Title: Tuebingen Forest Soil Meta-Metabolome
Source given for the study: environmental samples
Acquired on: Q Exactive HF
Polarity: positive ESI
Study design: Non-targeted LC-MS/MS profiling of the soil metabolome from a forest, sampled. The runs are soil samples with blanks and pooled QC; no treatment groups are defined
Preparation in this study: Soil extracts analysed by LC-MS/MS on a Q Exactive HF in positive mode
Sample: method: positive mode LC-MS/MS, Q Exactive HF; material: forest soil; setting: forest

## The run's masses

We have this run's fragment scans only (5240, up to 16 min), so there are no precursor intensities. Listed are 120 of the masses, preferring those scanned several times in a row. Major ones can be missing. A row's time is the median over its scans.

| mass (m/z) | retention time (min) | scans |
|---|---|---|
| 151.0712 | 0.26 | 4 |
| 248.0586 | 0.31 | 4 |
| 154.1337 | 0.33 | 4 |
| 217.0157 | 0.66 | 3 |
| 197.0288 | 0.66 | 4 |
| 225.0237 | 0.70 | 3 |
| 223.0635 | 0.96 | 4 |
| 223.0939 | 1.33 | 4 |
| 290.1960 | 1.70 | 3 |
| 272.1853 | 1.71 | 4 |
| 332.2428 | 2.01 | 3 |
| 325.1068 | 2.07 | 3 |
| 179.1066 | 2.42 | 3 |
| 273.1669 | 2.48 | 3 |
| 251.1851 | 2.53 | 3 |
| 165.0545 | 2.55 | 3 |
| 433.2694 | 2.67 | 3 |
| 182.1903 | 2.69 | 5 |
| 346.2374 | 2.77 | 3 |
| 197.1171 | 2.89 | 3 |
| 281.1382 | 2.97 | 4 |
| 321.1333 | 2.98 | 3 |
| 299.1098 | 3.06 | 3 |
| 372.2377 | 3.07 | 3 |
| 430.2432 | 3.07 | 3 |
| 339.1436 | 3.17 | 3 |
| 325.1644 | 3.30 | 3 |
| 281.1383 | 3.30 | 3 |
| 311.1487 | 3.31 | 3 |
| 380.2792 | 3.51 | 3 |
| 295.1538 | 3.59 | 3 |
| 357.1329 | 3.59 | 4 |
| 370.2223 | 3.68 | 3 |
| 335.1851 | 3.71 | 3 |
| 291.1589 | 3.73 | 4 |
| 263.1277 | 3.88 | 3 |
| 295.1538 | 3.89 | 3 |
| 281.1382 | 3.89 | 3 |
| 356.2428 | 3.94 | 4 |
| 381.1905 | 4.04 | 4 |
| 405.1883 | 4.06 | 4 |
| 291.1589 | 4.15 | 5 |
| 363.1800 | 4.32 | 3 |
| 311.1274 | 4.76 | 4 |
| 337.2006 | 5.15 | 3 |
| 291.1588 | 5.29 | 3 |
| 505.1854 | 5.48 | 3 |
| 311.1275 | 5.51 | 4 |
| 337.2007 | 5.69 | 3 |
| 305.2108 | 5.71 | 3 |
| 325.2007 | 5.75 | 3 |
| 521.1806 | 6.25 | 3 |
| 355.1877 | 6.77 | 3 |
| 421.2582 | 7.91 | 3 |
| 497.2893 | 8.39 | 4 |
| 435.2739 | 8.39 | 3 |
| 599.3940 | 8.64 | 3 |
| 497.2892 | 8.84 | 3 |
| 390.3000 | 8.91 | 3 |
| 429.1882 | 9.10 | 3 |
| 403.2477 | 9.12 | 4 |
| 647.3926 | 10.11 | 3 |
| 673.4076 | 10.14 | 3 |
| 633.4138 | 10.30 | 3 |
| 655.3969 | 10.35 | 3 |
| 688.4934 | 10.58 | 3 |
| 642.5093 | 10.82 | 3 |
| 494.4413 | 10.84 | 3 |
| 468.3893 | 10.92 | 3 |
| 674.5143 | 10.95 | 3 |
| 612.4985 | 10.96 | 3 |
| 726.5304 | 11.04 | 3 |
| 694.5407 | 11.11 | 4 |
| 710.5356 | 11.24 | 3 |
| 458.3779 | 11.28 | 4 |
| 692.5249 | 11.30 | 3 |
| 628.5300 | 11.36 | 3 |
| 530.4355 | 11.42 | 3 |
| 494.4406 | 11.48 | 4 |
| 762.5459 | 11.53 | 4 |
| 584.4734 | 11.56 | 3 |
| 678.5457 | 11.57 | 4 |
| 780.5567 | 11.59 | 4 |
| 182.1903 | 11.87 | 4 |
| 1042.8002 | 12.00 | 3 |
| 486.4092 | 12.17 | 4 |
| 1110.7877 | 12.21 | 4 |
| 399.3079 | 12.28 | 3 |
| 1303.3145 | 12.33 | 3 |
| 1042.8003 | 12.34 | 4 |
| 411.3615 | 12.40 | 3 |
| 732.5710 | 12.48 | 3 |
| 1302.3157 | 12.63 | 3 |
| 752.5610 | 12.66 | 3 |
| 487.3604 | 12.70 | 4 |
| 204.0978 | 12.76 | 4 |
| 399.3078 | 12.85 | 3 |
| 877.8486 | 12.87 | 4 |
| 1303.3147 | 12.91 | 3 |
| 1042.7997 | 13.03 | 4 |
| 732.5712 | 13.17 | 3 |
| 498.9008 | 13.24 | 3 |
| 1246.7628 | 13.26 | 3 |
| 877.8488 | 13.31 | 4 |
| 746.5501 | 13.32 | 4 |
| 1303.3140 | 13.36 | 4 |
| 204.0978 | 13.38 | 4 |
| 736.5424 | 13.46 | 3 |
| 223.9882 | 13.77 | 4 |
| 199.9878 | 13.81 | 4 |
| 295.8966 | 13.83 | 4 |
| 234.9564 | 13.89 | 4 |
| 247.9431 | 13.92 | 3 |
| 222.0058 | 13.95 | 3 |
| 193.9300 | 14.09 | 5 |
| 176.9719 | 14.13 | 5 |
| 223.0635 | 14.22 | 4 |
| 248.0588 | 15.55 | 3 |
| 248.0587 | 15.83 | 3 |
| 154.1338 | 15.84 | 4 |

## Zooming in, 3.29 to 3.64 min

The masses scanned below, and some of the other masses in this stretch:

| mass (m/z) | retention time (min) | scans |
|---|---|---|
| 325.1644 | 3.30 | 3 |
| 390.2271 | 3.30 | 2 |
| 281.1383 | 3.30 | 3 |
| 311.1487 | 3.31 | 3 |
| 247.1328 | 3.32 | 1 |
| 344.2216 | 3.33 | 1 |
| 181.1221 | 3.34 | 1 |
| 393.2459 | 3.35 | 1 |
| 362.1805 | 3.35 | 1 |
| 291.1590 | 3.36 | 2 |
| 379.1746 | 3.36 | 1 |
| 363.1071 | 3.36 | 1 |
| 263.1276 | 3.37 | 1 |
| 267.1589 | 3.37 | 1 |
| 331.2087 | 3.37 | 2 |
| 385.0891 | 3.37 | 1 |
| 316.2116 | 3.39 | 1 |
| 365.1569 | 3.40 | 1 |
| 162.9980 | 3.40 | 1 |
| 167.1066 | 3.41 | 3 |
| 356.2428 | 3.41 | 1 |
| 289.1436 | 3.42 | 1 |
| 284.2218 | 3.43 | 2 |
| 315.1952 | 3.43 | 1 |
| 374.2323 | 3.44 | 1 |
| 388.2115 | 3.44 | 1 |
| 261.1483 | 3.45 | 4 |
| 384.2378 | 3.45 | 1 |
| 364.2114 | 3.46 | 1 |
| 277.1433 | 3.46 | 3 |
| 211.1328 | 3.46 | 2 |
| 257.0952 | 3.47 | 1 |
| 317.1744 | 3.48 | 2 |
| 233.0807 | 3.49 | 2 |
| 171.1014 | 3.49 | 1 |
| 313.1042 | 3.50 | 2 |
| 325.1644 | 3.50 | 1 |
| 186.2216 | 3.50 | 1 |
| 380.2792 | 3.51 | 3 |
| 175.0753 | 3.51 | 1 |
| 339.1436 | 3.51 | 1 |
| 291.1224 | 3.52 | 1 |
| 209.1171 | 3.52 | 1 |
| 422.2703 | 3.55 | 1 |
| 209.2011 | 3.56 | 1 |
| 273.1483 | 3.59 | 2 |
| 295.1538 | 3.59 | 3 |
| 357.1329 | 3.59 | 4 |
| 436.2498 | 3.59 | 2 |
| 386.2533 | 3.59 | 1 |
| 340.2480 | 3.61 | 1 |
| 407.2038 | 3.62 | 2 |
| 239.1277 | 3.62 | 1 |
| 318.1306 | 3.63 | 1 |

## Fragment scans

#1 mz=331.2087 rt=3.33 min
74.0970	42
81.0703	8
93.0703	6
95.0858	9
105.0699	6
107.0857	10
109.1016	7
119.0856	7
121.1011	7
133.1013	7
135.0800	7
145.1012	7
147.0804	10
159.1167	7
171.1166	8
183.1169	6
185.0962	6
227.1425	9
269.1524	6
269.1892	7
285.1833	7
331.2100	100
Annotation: Composition C15H32NaO6+; not identified further. Another ion of the same compound would help confirm this.
Peak assignments: m/z 81.0703 C6H9+; m/z 93.0703 C7H9+; m/z 95.0858 C7H11+; m/z 105.0699 C8H9+; m/z 107.0857 C8H11+; m/z 109.1016 C8H13+; m/z 119.0856 C9H11+; m/z 135.0800 C9H11O+; m/z 331.2100 C15H32NaO6+ (precursor)

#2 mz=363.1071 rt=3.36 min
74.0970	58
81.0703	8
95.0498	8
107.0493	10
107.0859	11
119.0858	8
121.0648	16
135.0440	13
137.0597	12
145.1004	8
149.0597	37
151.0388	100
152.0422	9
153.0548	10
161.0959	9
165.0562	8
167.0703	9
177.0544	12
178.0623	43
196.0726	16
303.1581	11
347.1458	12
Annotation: Likely formula C18H18O8 ([M+H]+, ion C18H19O8+).
Peak assignments: m/z 81.0703 C6H9+; m/z 95.0498 C6H7O+; m/z 107.0493 C7H7O+; m/z 107.0859 C8H11+; m/z 119.0858 C9H11+; m/z 121.0648 C8H9O+; m/z 135.0440 C8H7O2+; m/z 137.0597 C8H9O2+; m/z 149.0597 C9H9O2+; m/z 151.0388 C8H7O3+; m/z 153.0548 C8H9O3+; m/z 161.0959 C11H13O+; m/z 167.0703 C9H11O3+; m/z 177.0544 C10H9O3+; m/z 178.0623 C10H10O3+•; m/z 196.0726 C10H12O4+•
Chance of each structure for C18H18O8 [M+H]+: 12% COc1cc(C(=O)C(CO)Oc2ccc(C(=O)O)cc2OC)ccc1O (in silico); 4% COc1cc(C(=O)O)ccc1OC(C)Oc1ccc(C(=O)O)cc1OC; 84% other

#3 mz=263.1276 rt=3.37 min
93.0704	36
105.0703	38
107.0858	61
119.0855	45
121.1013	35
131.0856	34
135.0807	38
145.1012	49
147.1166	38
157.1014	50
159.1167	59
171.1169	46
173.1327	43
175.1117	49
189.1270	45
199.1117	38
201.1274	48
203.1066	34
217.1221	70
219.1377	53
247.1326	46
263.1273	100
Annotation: Composition C15H19O4+; not identified further.
Peak assignments: m/z 93.0704 C7H9+; m/z 105.0703 C8H9+; m/z 107.0858 C8H11+; m/z 119.0855 C9H11+; m/z 135.0807 C9H11O+; m/z 175.1117 C12H15O+ (loss of C3H4O3); m/z 189.1270 C13H17O+ (loss of C2H2O3); m/z 199.1117 C14H15O+ (loss of CH2O2 + H2O); m/z 201.1274 C14H17O+ (loss of CH2O3); m/z 203.1066 C13H15O2+ (loss of C2H4O2); m/z 217.1221 C14H17O2+ (loss of CH2O2); m/z 219.1377 C14H19O2+ (loss of CO2); m/z 263.1273 C15H19O4+ (precursor)

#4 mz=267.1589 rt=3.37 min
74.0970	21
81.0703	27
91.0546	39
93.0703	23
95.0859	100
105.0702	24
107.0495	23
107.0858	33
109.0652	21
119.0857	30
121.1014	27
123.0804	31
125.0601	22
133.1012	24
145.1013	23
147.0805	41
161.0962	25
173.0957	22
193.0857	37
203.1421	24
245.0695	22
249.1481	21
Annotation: Composition C15H23O4+; not identified further.
Peak assignments: m/z 81.0703 C6H9+; m/z 91.0546 C7H7+; m/z 93.0703 C7H9+; m/z 95.0859 C7H11+; m/z 105.0702 C8H9+; m/z 107.0495 C7H7O+; m/z 107.0858 C8H11+; m/z 109.0652 C7H9O+; m/z 119.0857 C9H11+; m/z 123.0804 C8H11O+; m/z 125.0601 C7H9O2+; m/z 161.0962 C11H13O+; m/z 173.0957 C12H13O+; m/z 193.0857 C11H13O3+ (loss of C4H10O); m/z 249.1481 C15H21O3+ (loss of H2O)

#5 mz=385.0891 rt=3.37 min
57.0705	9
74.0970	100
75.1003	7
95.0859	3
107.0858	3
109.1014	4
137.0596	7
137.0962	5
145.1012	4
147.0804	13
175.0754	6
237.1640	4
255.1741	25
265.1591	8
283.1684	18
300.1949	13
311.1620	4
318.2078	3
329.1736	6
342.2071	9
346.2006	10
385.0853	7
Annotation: Comes out with scan 2, and the two masses fit one molecule, C18H18O8, as [M+H]+ there and [M+Na]+ here. The ion is then C18H18NaO8+.

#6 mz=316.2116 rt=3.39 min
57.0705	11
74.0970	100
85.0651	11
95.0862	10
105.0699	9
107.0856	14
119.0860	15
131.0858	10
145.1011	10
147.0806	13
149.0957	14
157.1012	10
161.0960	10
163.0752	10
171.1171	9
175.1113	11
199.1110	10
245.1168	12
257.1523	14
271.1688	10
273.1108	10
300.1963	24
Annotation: Best ion formula, uncertain: C16H30NO5+.
Peak assignments: m/z 57.0705 C4H9+; m/z 74.0970 C4H12N+; m/z 85.0651 C5H9O+; m/z 95.0862 C7H11+; m/z 105.0699 C8H9+; m/z 107.0856 C8H11+; m/z 119.0860 C9H11+; m/z 161.0960 C11H13O+; m/z 163.0752 C10H11O2+; m/z 199.1110 C14H15O+
Chance of each structure for C16H26O5 [M+NH4]+: 25% Artemether, COC1OC2OC3(C)CCC4C(C)CCC(C1C)C24OO3; 75% other

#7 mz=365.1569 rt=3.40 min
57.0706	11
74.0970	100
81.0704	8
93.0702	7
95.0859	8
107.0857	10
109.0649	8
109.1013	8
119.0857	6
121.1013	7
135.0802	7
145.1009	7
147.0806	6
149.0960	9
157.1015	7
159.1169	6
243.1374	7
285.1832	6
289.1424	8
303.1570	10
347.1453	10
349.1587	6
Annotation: Best ion formula, uncertain: C17H26NaO7+. Another ion of the same compound would help confirm this. Some main peaks are unassigned, so the spectrum may be mixed.

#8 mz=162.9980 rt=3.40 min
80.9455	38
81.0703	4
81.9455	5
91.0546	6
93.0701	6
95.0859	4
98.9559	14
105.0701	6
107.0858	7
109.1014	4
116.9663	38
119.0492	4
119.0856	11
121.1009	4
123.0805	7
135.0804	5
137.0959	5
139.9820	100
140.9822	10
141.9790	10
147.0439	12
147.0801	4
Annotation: Likely inorganic or metal-containing ion.

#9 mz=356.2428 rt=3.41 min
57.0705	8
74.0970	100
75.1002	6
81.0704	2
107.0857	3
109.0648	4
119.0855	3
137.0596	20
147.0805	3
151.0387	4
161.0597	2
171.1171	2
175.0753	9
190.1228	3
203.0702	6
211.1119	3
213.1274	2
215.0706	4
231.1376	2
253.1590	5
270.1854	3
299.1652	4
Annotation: Composition C19H34NO5+; not identified further.
Peak assignments: m/z 57.0705 C4H9+; m/z 137.0596 C8H9O2+; m/z 151.0387 C8H7O3+; m/z 175.0753 C11H11O2+; m/z 253.1590 C18H21O+

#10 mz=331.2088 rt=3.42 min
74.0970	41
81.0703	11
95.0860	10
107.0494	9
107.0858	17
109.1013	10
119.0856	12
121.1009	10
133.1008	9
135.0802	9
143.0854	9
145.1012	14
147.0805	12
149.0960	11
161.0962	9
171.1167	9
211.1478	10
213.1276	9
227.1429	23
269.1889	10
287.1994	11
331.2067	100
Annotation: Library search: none. Formula: undetermined. Fragments with one fitting formula: 143.0854 C11H11+, 135.0802 C9H11O+, 119.0856 C9H11+, 109.1013 C8H13+, 107.0858 C8H11+, 107.0494 C7H7O+, 95.0860 C7H11+, 81.0703 C6H9+, 74.0970 C4H12N+.

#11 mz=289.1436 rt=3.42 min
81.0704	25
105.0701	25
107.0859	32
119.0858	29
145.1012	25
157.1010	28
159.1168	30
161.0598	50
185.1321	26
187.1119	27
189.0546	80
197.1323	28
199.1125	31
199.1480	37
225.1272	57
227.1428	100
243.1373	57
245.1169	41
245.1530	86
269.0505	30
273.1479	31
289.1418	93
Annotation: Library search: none. Formula: undetermined. Precursor loses CO2 to 245.1530, CH2O2 + H2O to 225.1272. Fragments with one fitting formula: 119.0858 C9H11+, 107.0859 C8H11+, 105.0701 C8H9+, 81.0704 C6H9+.

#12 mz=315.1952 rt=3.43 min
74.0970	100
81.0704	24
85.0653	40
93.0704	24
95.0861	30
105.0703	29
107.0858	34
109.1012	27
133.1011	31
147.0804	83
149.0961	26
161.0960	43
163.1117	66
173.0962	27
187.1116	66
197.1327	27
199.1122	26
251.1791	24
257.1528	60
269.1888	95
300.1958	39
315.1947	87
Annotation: Composition C20H27O3+; not identified further.
Peak assignments: m/z 81.0704 C6H9+; m/z 85.0653 C5H9O+; m/z 93.0704 C7H9+; m/z 95.0861 C7H11+; m/z 105.0703 C8H9+; m/z 107.0858 C8H11+; m/z 109.1012 C8H13+; m/z 161.0960 C11H13O+; m/z 163.1117 C11H15O+; m/z 173.0962 C12H13O+; m/z 187.1116 C13H15O+; m/z 197.1327 C15H17+; m/z 199.1122 C14H15O+; m/z 251.1791 C19H23+ (loss of CH2O2 + H2O); m/z 315.1947 C20H27O3+ (precursor)
Chance of each structure for C20H26O3 [M+H]+: 4% CC(C)c1ccc2c(c1)C(=O)CC1C(C)(C(=O)O)CCCC21C; 4% 12-Oxograndiflorenic acid, C=C1CC23CCC4C(C)(C(=O)O)CCCC4(C)C2=CC(=O)C1C3; 4% C=C(CO)c1ccc2c(c1)CCC1C(C)(C(=O)O)CCCC21C; 88% other

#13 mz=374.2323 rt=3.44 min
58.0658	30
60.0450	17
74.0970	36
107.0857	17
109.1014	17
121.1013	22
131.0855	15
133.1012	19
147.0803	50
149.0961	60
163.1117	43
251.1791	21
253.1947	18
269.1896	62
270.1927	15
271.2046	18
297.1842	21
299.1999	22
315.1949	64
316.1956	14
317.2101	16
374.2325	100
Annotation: Composition C22H32NO4+; not identified further.
Peak assignments: m/z 58.0658 C3H8N+; m/z 60.0450 C2H6NO+; m/z 74.0970 C4H12N+; m/z 107.0857 C8H11+; m/z 109.1014 C8H13+; m/z 163.1117 C11H15O+; m/z 251.1791 C19H23+; m/z 253.1947 C19H25+; m/z 269.1896 C19H25O+; m/z 299.1999 C20H27O2+ (loss of C2H5NO2); m/z 315.1949 C20H27O3+ (loss of C2H5NO); m/z 374.2325 C22H32NO4+ (precursor)

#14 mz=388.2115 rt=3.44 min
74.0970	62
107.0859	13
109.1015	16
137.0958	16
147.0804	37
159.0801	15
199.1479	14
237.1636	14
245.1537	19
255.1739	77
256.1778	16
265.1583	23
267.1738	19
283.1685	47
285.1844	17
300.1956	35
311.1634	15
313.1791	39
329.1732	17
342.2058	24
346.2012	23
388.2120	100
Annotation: Likely formula C22H29NO5 ([M+H]+, ion C22H30NO5+).
Peak assignments: m/z 74.0970 C4H12N+; m/z 107.0859 C8H11+; m/z 109.1015 C8H13+; m/z 137.0958 C9H13O+; m/z 159.0801 C11H11O+; m/z 199.1479 C15H19+; m/z 237.1636 C18H21+; m/z 245.1537 C16H21O2+; m/z 255.1739 C18H23O+; m/z 265.1583 C19H21O+; m/z 267.1738 C19H23O+; m/z 285.1844 C19H25O2+; m/z 300.1956 C19H26NO2+ (loss of C3H4O3); m/z 342.2058 C21H28NO3+ (loss of CH2O2); m/z 346.2012 C20H28NO4+ (loss of C2H2O); m/z 388.2120 C22H30NO5+ (precursor)

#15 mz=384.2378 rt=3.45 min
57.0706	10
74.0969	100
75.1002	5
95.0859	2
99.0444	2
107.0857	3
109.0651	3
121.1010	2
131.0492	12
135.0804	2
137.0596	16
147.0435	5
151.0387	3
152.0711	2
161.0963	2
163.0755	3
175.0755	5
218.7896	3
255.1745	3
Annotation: Composition C20H34NO6+; not identified further.
Peak assignments: m/z 57.0706 C4H9+; m/z 131.0492 C9H7O+; m/z 137.0596 C8H9O2+; m/z 147.0435 C9H7O2+; m/z 175.0755 C11H11O2+

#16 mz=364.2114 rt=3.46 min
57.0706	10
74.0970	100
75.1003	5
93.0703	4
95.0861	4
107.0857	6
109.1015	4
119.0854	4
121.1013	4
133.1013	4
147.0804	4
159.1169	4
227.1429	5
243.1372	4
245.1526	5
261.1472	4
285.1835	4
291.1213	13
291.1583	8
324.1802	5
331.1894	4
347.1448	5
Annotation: Composition C20H30NO5+; not identified further.
Peak assignments: m/z 57.0706 C4H9+; m/z 95.0861 C7H11+; m/z 107.0857 C8H11+; m/z 227.1429 C16H19O+; m/z 324.1802 C17H26NO5+ (loss of C3H4)

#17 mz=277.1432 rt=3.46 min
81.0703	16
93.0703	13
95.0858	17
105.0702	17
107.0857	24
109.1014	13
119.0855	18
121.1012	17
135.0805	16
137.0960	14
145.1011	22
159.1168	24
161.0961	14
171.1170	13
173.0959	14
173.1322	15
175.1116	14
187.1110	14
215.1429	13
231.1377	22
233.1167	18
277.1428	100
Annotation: Composition C16H21O4+; not identified further.
Peak assignments: m/z 81.0703 C6H9+; m/z 93.0703 C7H9+; m/z 95.0858 C7H11+; m/z 105.0702 C8H9+; m/z 107.0857 C8H11+; m/z 109.1014 C8H13+; m/z 119.0855 C9H11+; m/z 135.0805 C9H11O+; m/z 137.0960 C9H13O+; m/z 161.0961 C11H13O+; m/z 173.0959 C12H13O+; m/z 175.1116 C12H15O+; m/z 187.1110 C13H15O+ (loss of C3H6O3); m/z 215.1429 C15H19O+ (loss of CH2O3); m/z 231.1377 C15H19O2+ (loss of CH2O2); m/z 233.1167 C14H17O3+ (loss of C2H4O); m/z 277.1428 C16H21O4+ (precursor)

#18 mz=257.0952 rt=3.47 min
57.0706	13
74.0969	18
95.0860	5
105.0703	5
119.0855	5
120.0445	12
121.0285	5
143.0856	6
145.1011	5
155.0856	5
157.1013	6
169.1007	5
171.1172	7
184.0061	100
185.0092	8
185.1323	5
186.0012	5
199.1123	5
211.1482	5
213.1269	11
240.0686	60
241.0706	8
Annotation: Likely formula C11H16N2O3S ([M+H]+, ion C11H17N2O3S+).
Peak assignments: m/z 57.0706 C4H9+; m/z 74.0969 C4H12N+; m/z 95.0860 C7H11+; m/z 105.0703 C8H9+; m/z 119.0855 C9H11+; m/z 120.0445 C7H6NO+; m/z 121.0285 C7H5O2+; m/z 184.0061 C7H6NO3S+ (loss of C4H11N); m/z 240.0686 C11H14NO3S+ (loss of NH3)

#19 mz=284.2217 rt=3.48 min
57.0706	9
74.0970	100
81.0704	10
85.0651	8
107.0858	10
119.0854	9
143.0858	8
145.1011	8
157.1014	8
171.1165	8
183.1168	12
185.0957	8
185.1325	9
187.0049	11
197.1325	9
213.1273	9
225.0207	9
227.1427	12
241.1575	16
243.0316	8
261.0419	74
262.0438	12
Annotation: Best ion formula, uncertain: C16H30NO3+. Some main peaks are unassigned, so the spectrum may be mixed.

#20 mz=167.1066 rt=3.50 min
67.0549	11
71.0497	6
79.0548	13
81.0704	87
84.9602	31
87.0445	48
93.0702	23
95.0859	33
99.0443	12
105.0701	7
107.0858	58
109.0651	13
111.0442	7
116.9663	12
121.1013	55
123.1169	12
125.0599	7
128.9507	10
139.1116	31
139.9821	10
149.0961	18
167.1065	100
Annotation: Composition C10H15O2+; not identified further.
Peak assignments: m/z 67.0549 C5H7+; m/z 71.0497 C4H7O+ (loss of C6H8O); m/z 79.0548 C6H7+ (loss of C4H8O2); m/z 81.0704 C6H9+ (loss of C4H6O2); m/z 87.0445 C4H7O2+ (loss of C6H8); m/z 93.0702 C7H9+ (loss of C3H6O2); m/z 95.0859 C7H11+ (loss of C3H4O2); m/z 99.0443 C5H7O2+ (loss of C5H8); m/z 105.0701 C8H9+ (loss of C2H6O2); m/z 107.0858 C8H11+ (loss of C2H4O2); m/z 109.0651 C7H9O+ (loss of C3H6O); m/z 111.0442 C6H7O2+ (loss of C4H8); m/z 123.1169 C9H15+ (loss of CO2); m/z 125.0599 C7H9O2+ (loss of C3H6); m/z 139.1116 C9H15O+ (loss of CO); m/z 167.1065 C10H15O2+ (precursor)

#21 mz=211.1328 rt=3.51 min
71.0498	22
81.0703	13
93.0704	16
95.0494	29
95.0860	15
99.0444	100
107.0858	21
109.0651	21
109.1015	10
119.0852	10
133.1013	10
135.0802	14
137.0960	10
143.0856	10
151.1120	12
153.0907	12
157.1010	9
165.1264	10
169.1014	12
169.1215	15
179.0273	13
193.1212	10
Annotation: Composition C12H19O3+; not identified further.
Peak assignments: m/z 71.0498 C4H7O+; m/z 81.0703 C6H9+; m/z 93.0704 C7H9+; m/z 95.0494 C6H7O+; m/z 95.0860 C7H11+; m/z 99.0444 C5H7O2+; m/z 107.0858 C8H11+; m/z 109.0651 C7H9O+; m/z 109.1015 C8H13+; m/z 119.0852 C9H11+ (loss of C3H8O3); m/z 135.0802 C9H11O+ (loss of C3H8O2); m/z 137.0960 C9H13O+ (loss of C3H6O2); m/z 143.0856 C11H11+; m/z 151.1120 C10H15O+ (loss of C2H4O2); m/z 153.0907 C9H13O2+ (loss of C3H6O); m/z 169.1215 C10H17O2+ (loss of C2H2O)

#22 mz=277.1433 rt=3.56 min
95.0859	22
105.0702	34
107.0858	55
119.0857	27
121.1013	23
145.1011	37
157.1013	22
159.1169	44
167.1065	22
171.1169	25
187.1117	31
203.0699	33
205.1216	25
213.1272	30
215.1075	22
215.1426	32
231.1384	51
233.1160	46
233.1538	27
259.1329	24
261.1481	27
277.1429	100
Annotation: Composition C16H21O4+; not identified further.
Peak assignments: m/z 95.0859 C7H11+; m/z 105.0702 C8H9+; m/z 107.0858 C8H11+; m/z 119.0857 C9H11+; m/z 167.1065 C10H15O2+; m/z 187.1117 C13H15O+ (loss of C3H6O3); m/z 203.0699 C12H11O3+ (loss of C4H10O); m/z 205.1216 C13H17O2+ (loss of C3H4O2); m/z 213.1272 C15H17O+ (loss of CH2O2 + H2O); m/z 215.1075 C14H15O2+ (loss of C2H6O2); m/z 215.1426 C15H19O+ (loss of CH2O3); m/z 231.1384 C15H19O2+ (loss of CH2O2); m/z 233.1538 C15H21O2+ (loss of CO2); m/z 259.1329 C16H19O3+ (loss of H2O); m/z 277.1429 C16H21O4+ (precursor)

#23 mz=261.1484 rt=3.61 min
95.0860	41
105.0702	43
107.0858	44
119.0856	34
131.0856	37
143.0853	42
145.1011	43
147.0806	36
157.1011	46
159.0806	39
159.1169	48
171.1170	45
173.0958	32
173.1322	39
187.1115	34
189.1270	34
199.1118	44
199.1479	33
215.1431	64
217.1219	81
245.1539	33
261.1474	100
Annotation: Composition C16H21O3+; not identified further.
Peak assignments: m/z 95.0860 C7H11+; m/z 105.0702 C8H9+; m/z 107.0858 C8H11+; m/z 119.0856 C9H11+; m/z 143.0853 C11H11+; m/z 159.0806 C11H11O+; m/z 173.0958 C12H13O+ (loss of C4H8O2); m/z 187.1115 C13H15O+ (loss of C3H6O2); m/z 189.1270 C13H17O+ (loss of C3H4O2); m/z 199.1118 C14H15O+ (loss of C2H6O2); m/z 199.1479 C15H19+ (loss of CH2O3); m/z 215.1431 C15H19O+ (loss of CH2O2); m/z 217.1219 C14H17O2+ (loss of C2H4O); m/z 261.1474 C16H21O3+ (precursor)

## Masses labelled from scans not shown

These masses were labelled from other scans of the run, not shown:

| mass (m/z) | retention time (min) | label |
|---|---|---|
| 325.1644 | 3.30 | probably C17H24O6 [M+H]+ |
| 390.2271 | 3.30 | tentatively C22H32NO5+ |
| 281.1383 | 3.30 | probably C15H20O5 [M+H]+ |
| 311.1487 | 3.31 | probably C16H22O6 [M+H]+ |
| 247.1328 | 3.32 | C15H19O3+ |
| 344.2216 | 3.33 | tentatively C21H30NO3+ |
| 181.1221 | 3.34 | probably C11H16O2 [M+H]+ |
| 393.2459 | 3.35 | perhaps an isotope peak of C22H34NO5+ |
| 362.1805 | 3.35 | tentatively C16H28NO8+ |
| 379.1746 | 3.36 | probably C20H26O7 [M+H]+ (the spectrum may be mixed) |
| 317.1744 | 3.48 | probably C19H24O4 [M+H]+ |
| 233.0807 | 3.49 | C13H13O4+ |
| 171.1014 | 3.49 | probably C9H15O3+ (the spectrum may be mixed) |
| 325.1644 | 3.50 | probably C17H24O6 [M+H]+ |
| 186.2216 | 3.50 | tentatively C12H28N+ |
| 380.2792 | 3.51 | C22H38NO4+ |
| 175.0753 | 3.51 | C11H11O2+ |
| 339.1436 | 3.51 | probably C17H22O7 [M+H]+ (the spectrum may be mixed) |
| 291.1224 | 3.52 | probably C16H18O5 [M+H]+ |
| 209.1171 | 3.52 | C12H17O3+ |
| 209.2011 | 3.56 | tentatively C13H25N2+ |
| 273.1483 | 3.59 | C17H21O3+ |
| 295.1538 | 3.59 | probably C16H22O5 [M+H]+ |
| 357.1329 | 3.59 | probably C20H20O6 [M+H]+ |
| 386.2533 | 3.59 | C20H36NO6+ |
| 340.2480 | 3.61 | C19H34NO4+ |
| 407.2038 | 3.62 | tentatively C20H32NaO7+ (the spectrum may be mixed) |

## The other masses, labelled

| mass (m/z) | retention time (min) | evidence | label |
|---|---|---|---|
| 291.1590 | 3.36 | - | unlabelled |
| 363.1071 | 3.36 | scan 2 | probably C18H18O8 [M+H]+ |
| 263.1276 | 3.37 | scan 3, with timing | probably [M+H-H2O]+ of the molecule that gives 281.1383 (C15H20O5) |
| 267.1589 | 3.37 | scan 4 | C15H23O4+ |
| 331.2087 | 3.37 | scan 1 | probably C15H32NaO6+ |
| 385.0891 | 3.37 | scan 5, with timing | probably [M+Na]+ of the molecule that gives 363.1071 (C18H18O8) |
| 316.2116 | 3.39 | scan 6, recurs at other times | tentatively C16H30NO5+ (perhaps background, or a peak's tail) |
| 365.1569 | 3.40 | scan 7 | tentatively C17H26NaO7+ (the spectrum may be mixed) |
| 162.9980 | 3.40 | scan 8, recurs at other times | probably an inorganic or metal-containing ion (perhaps background, or a peak's tail) |
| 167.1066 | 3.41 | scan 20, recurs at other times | C10H15O2+ (perhaps background, or a peak's tail) |
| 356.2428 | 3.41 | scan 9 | C19H34NO5+ |
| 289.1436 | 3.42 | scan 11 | unlabelled |
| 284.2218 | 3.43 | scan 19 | tentatively C16H30NO3+ (the spectrum may be mixed) |
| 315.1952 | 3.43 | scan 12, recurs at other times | C20H27O3+ (perhaps background, or a peak's tail) |
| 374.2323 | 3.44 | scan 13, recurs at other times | C22H32NO4+ (perhaps background, or a peak's tail) |
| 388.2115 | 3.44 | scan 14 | probably C22H29NO5 [M+H]+ |
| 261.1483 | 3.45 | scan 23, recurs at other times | C16H21O3+ (perhaps background, or a peak's tail) |
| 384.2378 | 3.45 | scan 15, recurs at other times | C20H34NO6+ (perhaps background, or a peak's tail) |
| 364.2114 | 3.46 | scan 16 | C20H30NO5+ |
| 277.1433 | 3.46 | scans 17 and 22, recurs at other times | C16H21O4+ (perhaps background, or a peak's tail) |
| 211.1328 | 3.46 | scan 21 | C12H19O3+ |
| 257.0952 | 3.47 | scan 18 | probably C11H16N2O3S [M+H]+ |
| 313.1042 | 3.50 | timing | probably [M+Na]+ of the molecule that gives 291.1224 (C16H18O5) |
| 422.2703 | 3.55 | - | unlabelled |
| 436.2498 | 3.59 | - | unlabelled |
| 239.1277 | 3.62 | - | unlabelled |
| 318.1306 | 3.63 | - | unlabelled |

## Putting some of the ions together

- At 3.30 min, 2 masses probably come from one molecule, C15H20O5: 281.1383 [M+H]+ and 263.1276 [M+H-H2O]+.
- At 3.36 min, 2 masses probably come from one molecule, C18H18O8: 363.1071 [M+H]+ and 385.0891 [M+Na]+.
- At 3.52 min, 2 masses probably come from one molecule, C16H18O5: 291.1224 [M+H]+ and 313.1042 [M+Na]+.